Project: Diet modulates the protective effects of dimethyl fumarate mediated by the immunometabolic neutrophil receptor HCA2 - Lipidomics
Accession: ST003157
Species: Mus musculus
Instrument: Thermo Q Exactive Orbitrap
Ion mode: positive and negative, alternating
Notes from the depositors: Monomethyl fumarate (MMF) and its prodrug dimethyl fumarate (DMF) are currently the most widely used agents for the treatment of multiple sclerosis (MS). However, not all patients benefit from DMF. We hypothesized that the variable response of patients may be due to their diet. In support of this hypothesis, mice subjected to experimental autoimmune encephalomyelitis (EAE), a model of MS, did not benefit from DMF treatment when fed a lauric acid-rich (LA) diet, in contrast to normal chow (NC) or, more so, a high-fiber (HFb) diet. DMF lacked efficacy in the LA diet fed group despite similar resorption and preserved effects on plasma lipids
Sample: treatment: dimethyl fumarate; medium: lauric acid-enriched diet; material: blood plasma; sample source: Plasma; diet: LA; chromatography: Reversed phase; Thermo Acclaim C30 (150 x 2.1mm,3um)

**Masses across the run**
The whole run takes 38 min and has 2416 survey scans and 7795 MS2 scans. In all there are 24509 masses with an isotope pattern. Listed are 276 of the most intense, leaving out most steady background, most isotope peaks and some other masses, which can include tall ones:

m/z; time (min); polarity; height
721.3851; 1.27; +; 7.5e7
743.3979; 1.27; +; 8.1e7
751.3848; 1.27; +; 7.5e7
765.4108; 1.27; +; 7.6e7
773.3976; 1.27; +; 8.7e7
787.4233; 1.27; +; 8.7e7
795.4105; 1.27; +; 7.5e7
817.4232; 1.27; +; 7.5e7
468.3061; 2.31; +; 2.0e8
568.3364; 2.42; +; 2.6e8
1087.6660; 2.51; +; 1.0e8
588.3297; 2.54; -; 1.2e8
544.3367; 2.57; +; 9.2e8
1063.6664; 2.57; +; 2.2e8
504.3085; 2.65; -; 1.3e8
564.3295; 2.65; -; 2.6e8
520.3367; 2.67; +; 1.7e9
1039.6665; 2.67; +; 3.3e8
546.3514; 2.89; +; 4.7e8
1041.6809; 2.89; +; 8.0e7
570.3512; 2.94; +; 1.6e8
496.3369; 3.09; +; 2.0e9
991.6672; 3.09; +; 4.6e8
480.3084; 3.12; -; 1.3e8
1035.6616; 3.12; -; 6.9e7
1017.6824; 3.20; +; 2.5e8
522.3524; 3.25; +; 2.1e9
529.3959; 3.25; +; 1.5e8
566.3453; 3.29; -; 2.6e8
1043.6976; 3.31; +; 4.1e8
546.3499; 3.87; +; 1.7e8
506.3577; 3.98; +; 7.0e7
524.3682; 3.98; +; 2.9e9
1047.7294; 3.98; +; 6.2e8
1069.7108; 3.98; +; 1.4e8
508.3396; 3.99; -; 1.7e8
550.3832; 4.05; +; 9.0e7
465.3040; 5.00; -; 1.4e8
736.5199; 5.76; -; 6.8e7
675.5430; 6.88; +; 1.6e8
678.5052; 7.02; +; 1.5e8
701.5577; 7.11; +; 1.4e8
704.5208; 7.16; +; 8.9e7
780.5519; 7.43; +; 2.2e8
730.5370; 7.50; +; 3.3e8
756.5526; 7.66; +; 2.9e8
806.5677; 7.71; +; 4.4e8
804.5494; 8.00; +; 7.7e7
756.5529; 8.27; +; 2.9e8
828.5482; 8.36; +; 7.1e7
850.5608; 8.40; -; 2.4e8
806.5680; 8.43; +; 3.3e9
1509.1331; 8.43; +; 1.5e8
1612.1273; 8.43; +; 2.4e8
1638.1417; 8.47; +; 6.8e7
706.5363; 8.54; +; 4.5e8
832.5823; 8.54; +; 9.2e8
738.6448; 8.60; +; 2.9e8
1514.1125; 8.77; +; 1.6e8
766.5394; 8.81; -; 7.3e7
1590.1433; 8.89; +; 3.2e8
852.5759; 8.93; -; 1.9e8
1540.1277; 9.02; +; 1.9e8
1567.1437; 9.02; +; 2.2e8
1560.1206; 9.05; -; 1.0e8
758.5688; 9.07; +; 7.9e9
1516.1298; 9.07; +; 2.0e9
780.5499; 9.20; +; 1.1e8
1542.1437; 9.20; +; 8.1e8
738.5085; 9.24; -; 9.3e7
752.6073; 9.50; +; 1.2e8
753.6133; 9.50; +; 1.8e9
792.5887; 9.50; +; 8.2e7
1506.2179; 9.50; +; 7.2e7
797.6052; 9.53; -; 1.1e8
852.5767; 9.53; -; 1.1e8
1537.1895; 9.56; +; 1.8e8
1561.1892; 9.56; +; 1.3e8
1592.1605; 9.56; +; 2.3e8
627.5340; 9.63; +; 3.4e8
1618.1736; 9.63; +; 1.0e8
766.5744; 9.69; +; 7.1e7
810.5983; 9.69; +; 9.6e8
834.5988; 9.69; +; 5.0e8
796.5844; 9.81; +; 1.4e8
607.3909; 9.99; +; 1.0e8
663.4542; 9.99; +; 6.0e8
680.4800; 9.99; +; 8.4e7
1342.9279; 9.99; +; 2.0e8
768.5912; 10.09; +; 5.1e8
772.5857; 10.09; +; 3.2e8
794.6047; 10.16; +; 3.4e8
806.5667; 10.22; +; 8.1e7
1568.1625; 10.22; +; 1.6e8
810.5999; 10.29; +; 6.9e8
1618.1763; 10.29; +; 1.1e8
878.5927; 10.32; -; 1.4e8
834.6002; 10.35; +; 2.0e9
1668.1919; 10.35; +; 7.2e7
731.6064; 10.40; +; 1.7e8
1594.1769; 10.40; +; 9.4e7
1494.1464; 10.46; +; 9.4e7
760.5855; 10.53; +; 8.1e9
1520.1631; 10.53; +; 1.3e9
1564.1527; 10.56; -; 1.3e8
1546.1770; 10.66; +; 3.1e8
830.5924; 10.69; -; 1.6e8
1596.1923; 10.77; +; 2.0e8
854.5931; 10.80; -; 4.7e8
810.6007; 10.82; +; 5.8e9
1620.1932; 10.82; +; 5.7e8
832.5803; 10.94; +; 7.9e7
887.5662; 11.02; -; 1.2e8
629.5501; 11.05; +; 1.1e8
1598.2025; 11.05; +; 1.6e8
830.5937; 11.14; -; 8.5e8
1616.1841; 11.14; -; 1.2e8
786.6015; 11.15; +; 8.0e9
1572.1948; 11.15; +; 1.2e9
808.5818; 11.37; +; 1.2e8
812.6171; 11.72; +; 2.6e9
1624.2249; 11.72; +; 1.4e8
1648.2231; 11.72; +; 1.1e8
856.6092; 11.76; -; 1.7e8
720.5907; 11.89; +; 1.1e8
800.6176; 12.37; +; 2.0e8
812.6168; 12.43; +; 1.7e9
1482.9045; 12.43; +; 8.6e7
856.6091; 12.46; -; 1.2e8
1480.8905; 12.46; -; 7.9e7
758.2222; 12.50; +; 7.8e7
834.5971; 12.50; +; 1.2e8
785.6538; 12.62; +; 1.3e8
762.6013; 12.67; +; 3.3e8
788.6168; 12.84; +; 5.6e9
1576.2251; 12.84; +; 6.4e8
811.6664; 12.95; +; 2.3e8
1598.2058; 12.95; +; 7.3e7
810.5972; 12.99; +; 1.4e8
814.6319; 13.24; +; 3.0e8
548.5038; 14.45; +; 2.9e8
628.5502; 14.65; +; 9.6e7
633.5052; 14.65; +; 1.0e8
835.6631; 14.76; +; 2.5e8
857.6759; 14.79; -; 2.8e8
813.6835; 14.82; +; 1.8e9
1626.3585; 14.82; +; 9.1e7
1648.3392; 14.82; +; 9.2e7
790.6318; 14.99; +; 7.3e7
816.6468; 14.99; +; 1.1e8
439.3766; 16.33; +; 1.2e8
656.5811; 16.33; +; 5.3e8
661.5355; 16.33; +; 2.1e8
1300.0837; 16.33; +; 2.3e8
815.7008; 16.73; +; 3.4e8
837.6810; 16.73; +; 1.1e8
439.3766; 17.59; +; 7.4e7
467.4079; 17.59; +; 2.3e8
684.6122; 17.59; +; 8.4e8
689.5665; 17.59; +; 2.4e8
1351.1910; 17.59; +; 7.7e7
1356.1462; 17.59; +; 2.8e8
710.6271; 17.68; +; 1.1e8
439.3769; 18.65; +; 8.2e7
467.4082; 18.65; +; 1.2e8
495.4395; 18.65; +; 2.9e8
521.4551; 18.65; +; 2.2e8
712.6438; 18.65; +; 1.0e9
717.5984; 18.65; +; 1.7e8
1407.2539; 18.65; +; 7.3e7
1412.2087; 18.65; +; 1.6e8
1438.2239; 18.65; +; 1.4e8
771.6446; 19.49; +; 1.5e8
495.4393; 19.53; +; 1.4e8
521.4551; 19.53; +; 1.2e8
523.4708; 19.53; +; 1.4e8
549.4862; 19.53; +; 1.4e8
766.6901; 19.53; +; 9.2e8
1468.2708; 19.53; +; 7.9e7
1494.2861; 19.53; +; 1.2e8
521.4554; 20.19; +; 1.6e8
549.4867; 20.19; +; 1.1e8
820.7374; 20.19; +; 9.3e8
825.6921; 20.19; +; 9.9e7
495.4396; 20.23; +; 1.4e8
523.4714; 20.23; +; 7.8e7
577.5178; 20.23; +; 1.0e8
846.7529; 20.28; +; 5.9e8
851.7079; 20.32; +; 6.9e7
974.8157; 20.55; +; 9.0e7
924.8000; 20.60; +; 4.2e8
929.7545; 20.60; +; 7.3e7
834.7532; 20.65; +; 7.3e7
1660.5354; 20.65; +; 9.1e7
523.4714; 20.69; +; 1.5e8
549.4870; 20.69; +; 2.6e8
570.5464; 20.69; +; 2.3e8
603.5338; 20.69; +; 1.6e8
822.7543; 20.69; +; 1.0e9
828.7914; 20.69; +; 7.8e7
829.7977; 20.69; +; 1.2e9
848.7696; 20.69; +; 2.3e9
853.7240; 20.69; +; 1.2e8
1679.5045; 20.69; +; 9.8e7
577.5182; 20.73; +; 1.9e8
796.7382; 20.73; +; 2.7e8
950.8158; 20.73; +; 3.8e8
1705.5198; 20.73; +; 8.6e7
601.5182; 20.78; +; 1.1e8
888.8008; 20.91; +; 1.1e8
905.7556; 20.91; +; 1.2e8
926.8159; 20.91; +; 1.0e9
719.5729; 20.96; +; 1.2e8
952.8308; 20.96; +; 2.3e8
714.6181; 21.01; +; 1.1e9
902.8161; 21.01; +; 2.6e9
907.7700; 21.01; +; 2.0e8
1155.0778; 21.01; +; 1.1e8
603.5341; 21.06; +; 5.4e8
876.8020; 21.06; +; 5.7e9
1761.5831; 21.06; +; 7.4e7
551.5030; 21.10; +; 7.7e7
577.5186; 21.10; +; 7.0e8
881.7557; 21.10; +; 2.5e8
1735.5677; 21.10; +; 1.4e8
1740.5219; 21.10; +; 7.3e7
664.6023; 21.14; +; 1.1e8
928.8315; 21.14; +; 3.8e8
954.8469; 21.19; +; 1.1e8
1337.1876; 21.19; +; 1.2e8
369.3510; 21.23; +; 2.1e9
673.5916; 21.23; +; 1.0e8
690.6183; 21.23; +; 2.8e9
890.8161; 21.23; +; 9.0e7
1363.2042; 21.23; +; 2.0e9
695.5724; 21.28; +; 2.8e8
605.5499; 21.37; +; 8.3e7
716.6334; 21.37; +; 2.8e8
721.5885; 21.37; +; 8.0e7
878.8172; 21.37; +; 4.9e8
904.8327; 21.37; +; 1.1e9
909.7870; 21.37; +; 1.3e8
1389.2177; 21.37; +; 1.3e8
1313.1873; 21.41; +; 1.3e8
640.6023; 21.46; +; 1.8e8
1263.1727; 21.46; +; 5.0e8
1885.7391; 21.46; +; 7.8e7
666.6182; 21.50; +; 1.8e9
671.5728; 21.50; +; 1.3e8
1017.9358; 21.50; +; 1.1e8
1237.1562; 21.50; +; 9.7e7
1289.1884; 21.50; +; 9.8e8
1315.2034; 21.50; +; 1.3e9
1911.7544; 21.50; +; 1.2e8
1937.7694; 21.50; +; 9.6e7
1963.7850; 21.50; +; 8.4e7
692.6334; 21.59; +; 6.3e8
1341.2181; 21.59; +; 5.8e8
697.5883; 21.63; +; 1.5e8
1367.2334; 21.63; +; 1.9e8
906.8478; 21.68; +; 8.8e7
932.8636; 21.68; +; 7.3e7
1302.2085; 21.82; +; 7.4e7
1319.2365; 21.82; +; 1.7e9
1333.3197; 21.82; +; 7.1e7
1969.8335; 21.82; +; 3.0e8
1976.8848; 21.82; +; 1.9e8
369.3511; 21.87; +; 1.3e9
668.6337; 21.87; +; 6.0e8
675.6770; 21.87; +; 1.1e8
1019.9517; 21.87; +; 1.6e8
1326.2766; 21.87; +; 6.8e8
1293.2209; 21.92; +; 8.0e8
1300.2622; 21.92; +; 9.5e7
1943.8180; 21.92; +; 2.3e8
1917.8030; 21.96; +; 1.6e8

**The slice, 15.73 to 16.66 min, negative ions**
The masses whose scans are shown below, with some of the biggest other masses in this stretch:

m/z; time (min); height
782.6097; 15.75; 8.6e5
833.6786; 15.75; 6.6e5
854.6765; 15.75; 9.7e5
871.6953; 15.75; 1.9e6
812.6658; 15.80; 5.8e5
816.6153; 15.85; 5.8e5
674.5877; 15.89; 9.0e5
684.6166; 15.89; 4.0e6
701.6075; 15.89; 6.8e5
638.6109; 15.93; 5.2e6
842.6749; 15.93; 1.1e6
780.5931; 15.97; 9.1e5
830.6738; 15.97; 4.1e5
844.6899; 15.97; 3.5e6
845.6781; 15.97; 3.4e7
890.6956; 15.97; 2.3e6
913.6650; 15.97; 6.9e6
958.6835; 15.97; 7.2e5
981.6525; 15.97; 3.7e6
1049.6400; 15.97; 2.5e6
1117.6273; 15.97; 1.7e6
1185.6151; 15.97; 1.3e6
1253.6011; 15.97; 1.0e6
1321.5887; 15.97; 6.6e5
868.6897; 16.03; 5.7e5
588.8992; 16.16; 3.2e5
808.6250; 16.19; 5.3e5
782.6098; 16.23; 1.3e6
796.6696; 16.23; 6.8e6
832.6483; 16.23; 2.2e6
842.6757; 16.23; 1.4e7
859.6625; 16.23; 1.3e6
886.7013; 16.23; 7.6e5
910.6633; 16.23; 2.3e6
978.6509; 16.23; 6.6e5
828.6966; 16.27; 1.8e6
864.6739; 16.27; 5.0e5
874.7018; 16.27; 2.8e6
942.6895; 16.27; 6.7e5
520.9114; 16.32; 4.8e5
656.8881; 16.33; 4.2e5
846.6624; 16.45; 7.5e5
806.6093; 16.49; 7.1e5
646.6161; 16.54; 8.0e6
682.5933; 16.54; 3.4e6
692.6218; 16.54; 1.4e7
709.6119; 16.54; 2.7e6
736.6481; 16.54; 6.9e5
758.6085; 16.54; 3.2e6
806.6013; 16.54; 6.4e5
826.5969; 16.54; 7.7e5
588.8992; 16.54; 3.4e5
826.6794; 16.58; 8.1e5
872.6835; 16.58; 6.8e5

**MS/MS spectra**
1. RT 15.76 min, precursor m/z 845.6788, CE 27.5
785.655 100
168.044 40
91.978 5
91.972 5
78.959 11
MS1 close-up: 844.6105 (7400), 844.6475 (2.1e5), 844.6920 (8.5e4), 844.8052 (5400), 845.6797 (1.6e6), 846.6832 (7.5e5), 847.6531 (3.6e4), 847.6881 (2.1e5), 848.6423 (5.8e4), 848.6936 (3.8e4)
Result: Fragments are those of a sphingomyelin. Mass fits SM 41:1;O2, C46H93N2O6P, as [M+HCOO]-.
Peak assignments: 785.655 = C45H90N2O6P- loss of C2H4O2; 168.044 = C4H11NO4P-; 78.959 = O3P-

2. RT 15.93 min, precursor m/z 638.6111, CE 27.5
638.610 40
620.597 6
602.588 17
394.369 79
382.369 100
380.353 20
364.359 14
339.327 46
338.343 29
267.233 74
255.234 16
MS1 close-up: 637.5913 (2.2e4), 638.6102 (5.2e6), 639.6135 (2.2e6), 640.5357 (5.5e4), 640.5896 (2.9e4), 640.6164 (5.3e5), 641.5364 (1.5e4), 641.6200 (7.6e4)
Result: The ion is C40H80NO4-. Class: Sphingolipids. Another ion of the same compound would help confirm this.
Peak assignments: 638.610 = precursor; 620.597 = C40H78NO3- loss of H2O; 602.588 = C40H76NO2- loss of 2 H2O; 394.369 = C25H48NO2-; 382.369 = C24H48NO2-; 380.353 = C24H46NO2-; 364.359 = C24H46NO-; 339.327 = C22H43O2-; 338.343 = C22H44NO-; 267.233 = C17H31O2-; 255.234 = C16H31O2-

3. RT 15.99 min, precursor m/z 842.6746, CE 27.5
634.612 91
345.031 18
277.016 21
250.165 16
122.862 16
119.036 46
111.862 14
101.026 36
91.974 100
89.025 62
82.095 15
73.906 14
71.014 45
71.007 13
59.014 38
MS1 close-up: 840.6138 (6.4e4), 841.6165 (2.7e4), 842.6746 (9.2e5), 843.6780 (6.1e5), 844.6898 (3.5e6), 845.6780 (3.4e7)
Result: Ion formula probably C48H92NO10-.
Peak assignments: 634.612 = C41H80NO3-; 119.036 = C4H7O4-; 101.026 = C4H5O3-; 89.025 = C3H5O3-; 71.014 = C3H3O2-; 59.014 = C2H3O2-

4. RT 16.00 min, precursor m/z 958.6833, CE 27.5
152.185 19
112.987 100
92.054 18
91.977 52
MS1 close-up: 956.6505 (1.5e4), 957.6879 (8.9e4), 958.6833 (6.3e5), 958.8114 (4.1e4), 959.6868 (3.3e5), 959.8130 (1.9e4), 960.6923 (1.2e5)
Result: Ion formula probably C50H95F3NO12-. Another ion of the same compound would help confirm this.
Peak assignments: 112.987 = C2F3O2-

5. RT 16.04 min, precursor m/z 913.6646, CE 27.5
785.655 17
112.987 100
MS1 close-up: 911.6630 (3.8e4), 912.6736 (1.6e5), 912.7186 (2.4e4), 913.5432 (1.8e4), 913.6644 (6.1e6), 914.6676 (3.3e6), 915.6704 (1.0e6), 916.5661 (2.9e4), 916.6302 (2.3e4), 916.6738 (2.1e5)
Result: This mass peaks at the same time as that of scan 1, and the two masses fit one molecule, C46H93N2O6P, as [M+HCOO]- there and [M+HCOO+HCOONa]- here. That would make the ion C48H95N2NaO10P-.

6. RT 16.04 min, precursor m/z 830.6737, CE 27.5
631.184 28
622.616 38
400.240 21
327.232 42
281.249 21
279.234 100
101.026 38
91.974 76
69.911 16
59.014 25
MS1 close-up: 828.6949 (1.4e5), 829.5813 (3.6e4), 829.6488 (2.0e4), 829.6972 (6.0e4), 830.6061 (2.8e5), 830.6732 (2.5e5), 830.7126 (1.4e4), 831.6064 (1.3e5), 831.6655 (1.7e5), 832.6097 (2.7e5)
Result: Ion formula probably C47H92NO10-. The spectrum may be mixed.
Peak assignments: 622.616 = C40H80NO3-; 327.232 = C22H31O2-; 281.249 = C18H33O2-; 279.234 = C18H31O2-; 101.026 = C4H5O3-; 59.014 = C2H3O2-

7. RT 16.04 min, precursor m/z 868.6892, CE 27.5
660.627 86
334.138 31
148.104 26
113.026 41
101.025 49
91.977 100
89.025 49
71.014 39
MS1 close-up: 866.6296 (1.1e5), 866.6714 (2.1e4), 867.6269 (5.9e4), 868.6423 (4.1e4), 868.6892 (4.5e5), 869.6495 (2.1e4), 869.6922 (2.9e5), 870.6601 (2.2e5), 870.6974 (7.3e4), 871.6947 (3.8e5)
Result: Ion formula probably C50H94NO10-.
Peak assignments: 660.627 = C43H82NO3-; 113.026 = C5H5O3-; 101.025 = C4H5O3-; 89.025 = C3H5O3-; 71.014 = C3H3O2-

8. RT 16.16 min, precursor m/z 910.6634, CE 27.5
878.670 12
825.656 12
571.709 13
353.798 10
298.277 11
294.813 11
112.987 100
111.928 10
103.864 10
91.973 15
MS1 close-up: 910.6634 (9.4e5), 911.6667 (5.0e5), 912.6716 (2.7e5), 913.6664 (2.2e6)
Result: Likely the lipid HexCer 41:1;O2 (C47H91NO8, [M+CF3COO]-). Another ion of the same compound would help confirm this.
Peak assignments: 298.277 = C18H36NO2-

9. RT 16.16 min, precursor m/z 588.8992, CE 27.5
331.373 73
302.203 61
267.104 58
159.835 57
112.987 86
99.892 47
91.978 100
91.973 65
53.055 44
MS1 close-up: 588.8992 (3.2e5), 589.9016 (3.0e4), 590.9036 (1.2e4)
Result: Likely inorganic or metal-containing ion. This scan alone may not settle the call.

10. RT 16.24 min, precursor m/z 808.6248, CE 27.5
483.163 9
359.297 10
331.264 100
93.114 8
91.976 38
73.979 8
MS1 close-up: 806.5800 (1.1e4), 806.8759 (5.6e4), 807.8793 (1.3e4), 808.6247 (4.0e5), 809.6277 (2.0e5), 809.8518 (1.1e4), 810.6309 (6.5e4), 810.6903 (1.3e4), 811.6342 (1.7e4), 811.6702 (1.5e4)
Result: Tentatively the lipid PE O-42:4 (C47H88NO7P, [M-H]-).
Peak assignments: 359.297 = C24H39O2-; 331.264 = C22H35O2-

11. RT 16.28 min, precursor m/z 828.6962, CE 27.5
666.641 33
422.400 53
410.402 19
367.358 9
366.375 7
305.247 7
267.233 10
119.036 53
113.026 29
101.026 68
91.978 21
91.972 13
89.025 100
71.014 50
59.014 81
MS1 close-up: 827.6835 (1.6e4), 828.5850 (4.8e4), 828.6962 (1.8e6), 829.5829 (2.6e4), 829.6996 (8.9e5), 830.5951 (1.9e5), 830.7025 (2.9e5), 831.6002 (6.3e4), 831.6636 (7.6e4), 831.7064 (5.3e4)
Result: Losses from the precursor: C6H10O5 to 666.641. Fragments with one fitting formula: 113.026 C5H5O3-, 89.025 C3H5O3-, 71.014 C3H3O2-, 59.014 C2H3O2-. Commonly read as 113.026 (hexuronic acid or hexose fragment), 89.025 (lactate), though other structures fit.

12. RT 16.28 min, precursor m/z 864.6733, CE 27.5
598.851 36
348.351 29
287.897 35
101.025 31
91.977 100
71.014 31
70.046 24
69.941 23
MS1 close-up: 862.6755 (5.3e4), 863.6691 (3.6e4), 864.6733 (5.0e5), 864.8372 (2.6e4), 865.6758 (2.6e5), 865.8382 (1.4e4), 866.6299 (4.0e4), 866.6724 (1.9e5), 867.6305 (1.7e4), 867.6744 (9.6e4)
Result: Fragments with one fitting formula: 101.025 C4H5O3-, 71.014 C3H3O2-.

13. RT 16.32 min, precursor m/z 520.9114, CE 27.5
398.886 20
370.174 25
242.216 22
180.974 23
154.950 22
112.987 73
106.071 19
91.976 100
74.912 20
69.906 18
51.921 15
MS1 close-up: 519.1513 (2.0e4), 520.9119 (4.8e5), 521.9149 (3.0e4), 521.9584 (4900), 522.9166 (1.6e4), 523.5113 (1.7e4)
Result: Likely inorganic or metal-containing ion.

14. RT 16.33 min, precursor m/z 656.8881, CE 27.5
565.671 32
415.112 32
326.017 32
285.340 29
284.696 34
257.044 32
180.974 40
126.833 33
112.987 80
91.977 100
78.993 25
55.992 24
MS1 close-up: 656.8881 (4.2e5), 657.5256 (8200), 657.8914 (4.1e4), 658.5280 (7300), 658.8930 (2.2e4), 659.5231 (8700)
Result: Likely inorganic or metal-containing ion. This scan alone may not settle the call.

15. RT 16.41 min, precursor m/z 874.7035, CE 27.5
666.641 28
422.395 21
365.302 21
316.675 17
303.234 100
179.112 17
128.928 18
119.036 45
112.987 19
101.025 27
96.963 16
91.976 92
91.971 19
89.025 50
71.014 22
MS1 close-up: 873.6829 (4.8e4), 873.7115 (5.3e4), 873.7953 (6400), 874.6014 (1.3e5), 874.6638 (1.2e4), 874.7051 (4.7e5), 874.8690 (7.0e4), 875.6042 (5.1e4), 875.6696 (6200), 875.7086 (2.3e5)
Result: Fragments with one fitting formula: 89.025 C3H5O3-, 71.014 C3H3O2-. Commonly read as 89.025 (lactate), though other structures fit.

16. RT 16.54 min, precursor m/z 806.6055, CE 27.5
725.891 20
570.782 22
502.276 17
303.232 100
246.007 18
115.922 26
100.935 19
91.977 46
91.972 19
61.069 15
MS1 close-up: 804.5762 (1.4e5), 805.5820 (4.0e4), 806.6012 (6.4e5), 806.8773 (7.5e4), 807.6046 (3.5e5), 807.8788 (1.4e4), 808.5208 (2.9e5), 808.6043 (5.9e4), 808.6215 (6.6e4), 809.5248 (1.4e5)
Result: Tentatively the lipid PE O-42:5 (C47H86NO7P, [M-H]-). Much of the strong signal is not assigned to this ion.

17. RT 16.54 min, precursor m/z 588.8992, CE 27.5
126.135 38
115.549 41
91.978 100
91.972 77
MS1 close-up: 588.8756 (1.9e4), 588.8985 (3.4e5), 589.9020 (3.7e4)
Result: Likely inorganic or metal-containing ion. This scan alone may not settle the call.

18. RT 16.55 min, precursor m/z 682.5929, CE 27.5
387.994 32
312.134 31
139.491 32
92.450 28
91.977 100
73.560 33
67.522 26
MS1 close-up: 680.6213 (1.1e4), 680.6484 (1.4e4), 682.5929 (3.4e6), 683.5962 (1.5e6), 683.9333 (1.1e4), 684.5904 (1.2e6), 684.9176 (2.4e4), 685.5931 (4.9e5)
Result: The ion is C42H81ClNO3-. Another ion of the same compound would help confirm this. Much of the strong signal is not assigned to this ion.

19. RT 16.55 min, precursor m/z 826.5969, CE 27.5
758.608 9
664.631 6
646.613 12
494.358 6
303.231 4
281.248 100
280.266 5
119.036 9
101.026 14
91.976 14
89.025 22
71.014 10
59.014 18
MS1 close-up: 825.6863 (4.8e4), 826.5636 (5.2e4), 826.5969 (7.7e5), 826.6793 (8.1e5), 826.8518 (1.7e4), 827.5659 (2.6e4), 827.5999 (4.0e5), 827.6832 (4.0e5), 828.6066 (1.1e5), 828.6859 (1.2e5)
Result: Fragments with one fitting formula: 89.025 C3H5O3-, 71.014 C3H3O2-, 59.014 C2H3O2-. Commonly read as 89.025 (lactate), though other structures fit. The spectrum may be mixed.

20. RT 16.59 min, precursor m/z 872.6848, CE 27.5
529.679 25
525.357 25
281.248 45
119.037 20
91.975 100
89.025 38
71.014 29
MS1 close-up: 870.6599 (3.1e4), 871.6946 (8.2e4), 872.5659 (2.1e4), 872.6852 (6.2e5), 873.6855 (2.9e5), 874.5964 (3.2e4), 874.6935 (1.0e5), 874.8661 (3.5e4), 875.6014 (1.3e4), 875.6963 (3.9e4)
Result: Ion formula probably C49H94NO11-.
Peak assignments: 281.248 = C18H33O2-; 119.037 = C4H7O4-; 89.025 = C3H5O3-; 71.014 = C3H3O2-

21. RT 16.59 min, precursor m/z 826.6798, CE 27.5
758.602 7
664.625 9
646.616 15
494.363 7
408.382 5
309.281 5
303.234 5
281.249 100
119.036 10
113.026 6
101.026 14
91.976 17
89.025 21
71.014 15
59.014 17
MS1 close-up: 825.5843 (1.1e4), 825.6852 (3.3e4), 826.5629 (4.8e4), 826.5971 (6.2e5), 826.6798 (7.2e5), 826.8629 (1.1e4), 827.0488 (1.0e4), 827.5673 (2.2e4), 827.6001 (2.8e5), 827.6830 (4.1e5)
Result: Ion formula probably C48H92NO9-. Another ion of the same compound would help confirm this.
Peak assignments: 664.625 = C42H82NO4-; 646.616 = C42H80NO3-; 309.281 = C20H37O2-; 303.234 = C20H31O2-; 281.249 = C18H33O2-; 119.036 = C4H7O4-; 101.026 = C4H5O3-; 89.025 = C3H5O3-; 71.014 = C3H3O2-; 59.014 = C2H3O2-

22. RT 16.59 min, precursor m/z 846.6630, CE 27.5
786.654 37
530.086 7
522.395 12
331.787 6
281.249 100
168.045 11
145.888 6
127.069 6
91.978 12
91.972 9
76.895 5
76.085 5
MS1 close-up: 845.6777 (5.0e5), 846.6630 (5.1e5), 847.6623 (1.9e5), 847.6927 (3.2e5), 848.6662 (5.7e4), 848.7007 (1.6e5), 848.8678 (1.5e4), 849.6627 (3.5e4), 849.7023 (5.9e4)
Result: Tentatively the lipid PC O-38:1 (C46H92NO7P, [M+HCOO]-).
Peak assignments: 522.395 = C27H57NO6P-; 281.249 = C18H33O2-

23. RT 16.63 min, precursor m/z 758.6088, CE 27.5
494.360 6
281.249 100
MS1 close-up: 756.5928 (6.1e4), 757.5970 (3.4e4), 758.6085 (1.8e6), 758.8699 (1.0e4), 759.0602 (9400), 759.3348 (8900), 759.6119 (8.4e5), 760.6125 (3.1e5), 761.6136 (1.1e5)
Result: Ion C43H85NO7P-, likely [M-H]- of C43H86NO7P; structure open. Class: Glycerophospholipids.
Peak assignments: 494.360 = C25H53NO6P-; 281.249 = C18H33O2-

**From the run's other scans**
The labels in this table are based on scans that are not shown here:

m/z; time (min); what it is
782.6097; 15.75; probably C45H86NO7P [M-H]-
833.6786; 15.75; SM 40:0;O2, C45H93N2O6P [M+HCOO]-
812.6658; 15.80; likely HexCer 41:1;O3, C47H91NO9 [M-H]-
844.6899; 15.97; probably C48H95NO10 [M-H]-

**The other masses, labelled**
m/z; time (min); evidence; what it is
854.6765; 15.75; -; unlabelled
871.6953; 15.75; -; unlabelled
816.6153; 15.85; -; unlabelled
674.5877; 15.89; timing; probably [M+Cl]- of the molecule that gives 638.6109 (C40H81NO4)
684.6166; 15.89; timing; probably [M+HCOO]- of the molecule that gives 638.6109 (C40H81NO4)
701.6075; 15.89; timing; probably [M+NO3]- of the molecule that gives 638.6109 (C40H81NO4)
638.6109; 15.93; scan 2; probably C40H80NO4-, which with 684.6166, 674.5877 and 701.6075 fits [M-H]- of C40H81NO4
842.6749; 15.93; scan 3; tentatively C48H92NO10-
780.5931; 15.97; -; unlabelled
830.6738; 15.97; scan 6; tentatively C47H92NO10- (the spectrum may be mixed)
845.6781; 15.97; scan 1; SM 41:1;O2, C46H93N2O6P [M+HCOO]-
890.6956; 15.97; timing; probably [M+HCOO]- of the molecule that gives 844.6899 (C48H95NO10)
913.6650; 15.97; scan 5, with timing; probably [M+HCOO+HCOONa]- of the molecule that gives 845.6781 (SM 41:1;O2)
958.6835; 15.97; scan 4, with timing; probably [M+CF3COO]- of the molecule that gives 844.6899 (C48H95NO10)
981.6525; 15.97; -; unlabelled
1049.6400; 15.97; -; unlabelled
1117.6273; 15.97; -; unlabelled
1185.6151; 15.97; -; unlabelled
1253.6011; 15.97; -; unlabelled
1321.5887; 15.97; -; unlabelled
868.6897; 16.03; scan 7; tentatively C50H94NO10-
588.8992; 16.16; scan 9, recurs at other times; probably an inorganic or metal-containing ion (perhaps background, or a peak's tail)
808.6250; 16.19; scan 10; tentatively PE O-42:4, C47H88NO7P [M-H]-
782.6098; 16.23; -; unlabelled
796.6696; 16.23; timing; probably [M-H]- of the molecule that gives 910.6633 (likely HexCer 41:1;O2)
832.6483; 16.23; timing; probably [M+Cl]- of the molecule that gives 910.6633 (likely HexCer 41:1;O2)
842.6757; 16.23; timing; probably [M+HCOO]- of the molecule that gives 910.6633 (likely HexCer 41:1;O2)
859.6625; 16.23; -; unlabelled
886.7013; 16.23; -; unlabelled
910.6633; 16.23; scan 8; likely HexCer 41:1;O2, C47H91NO8 [M+CF3COO]-
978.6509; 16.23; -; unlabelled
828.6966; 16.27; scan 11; unlabelled
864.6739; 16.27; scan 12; unlabelled
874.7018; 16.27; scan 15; unlabelled
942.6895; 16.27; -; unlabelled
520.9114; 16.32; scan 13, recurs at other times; probably an inorganic or metal-containing ion (perhaps background, or a peak's tail)
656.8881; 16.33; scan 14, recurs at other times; probably an inorganic or metal-containing ion (perhaps background, or a peak's tail)
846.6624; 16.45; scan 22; tentatively PC O-38:1, C46H92NO7P [M+HCOO]-
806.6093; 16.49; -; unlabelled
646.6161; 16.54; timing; probably [M-H]- of the molecule that gives 682.5933 (C42H81NO3)
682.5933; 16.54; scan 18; probably C42H81ClNO3- (the spectrum may be mixed), which with 646.6161, 692.6218 and 709.6119 fits [M+Cl]- of C42H81NO3
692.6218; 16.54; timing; probably [M+HCOO]- of the molecule that gives 682.5933 (C42H81NO3)
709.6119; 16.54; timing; probably [M+NO3]- of the molecule that gives 682.5933 (C42H81NO3)
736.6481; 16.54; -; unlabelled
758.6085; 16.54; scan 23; probably C43H86NO7P [M-H]-
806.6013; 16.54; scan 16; tentatively PE O-42:5, C47H86NO7P [M-H]- (the spectrum may be mixed)
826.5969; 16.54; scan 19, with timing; probably [M-H+HCOONa]- of the molecule that gives 758.6085 (C43H86NO7P)
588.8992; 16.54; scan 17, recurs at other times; probably an inorganic or metal-containing ion (perhaps background, or a peak's tail)
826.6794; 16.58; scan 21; tentatively C48H92NO9-
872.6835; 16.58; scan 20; tentatively C49H94NO11-

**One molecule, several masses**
- At 15.93 min, 4 masses probably come from one molecule, C40H81NO4: 638.6109 [M-H]-, 684.6166 [M+HCOO]-, 674.5877 [M+Cl]- and 701.6075 [M+NO3]-.
- At 15.97 min, 2 masses probably come from one molecule, SM 41:1;O2 (C46H93N2O6P): 845.6781 [M+HCOO]- and 913.6650 [M+HCOO+HCOONa]-.
- At 15.97 min, 3 masses probably come from one molecule, C48H95NO10: 844.6899 [M-H]-, 890.6956 [M+HCOO]- and 958.6835 [M+CF3COO]-.
- At 16.23 min, 4 masses probably come from one molecule, likely HexCer 41:1;O2 (C47H91NO8): 910.6633 [M+CF3COO]-, 796.6696 [M-H]-, 842.6757 [M+HCOO]- and 832.6483 [M+Cl]-.
- At 16.54 min, 2 masses probably come from one molecule, C43H86NO7P: 758.6085 [M-H]- and 826.5969 [M-H+HCOONa]-.
- At 16.54 min, 4 masses probably come from one molecule, C42H81NO3: 682.5933 [M+Cl]-, 646.6161 [M-H]-, 692.6218 [M+HCOO]- and 709.6119 [M+NO3]-.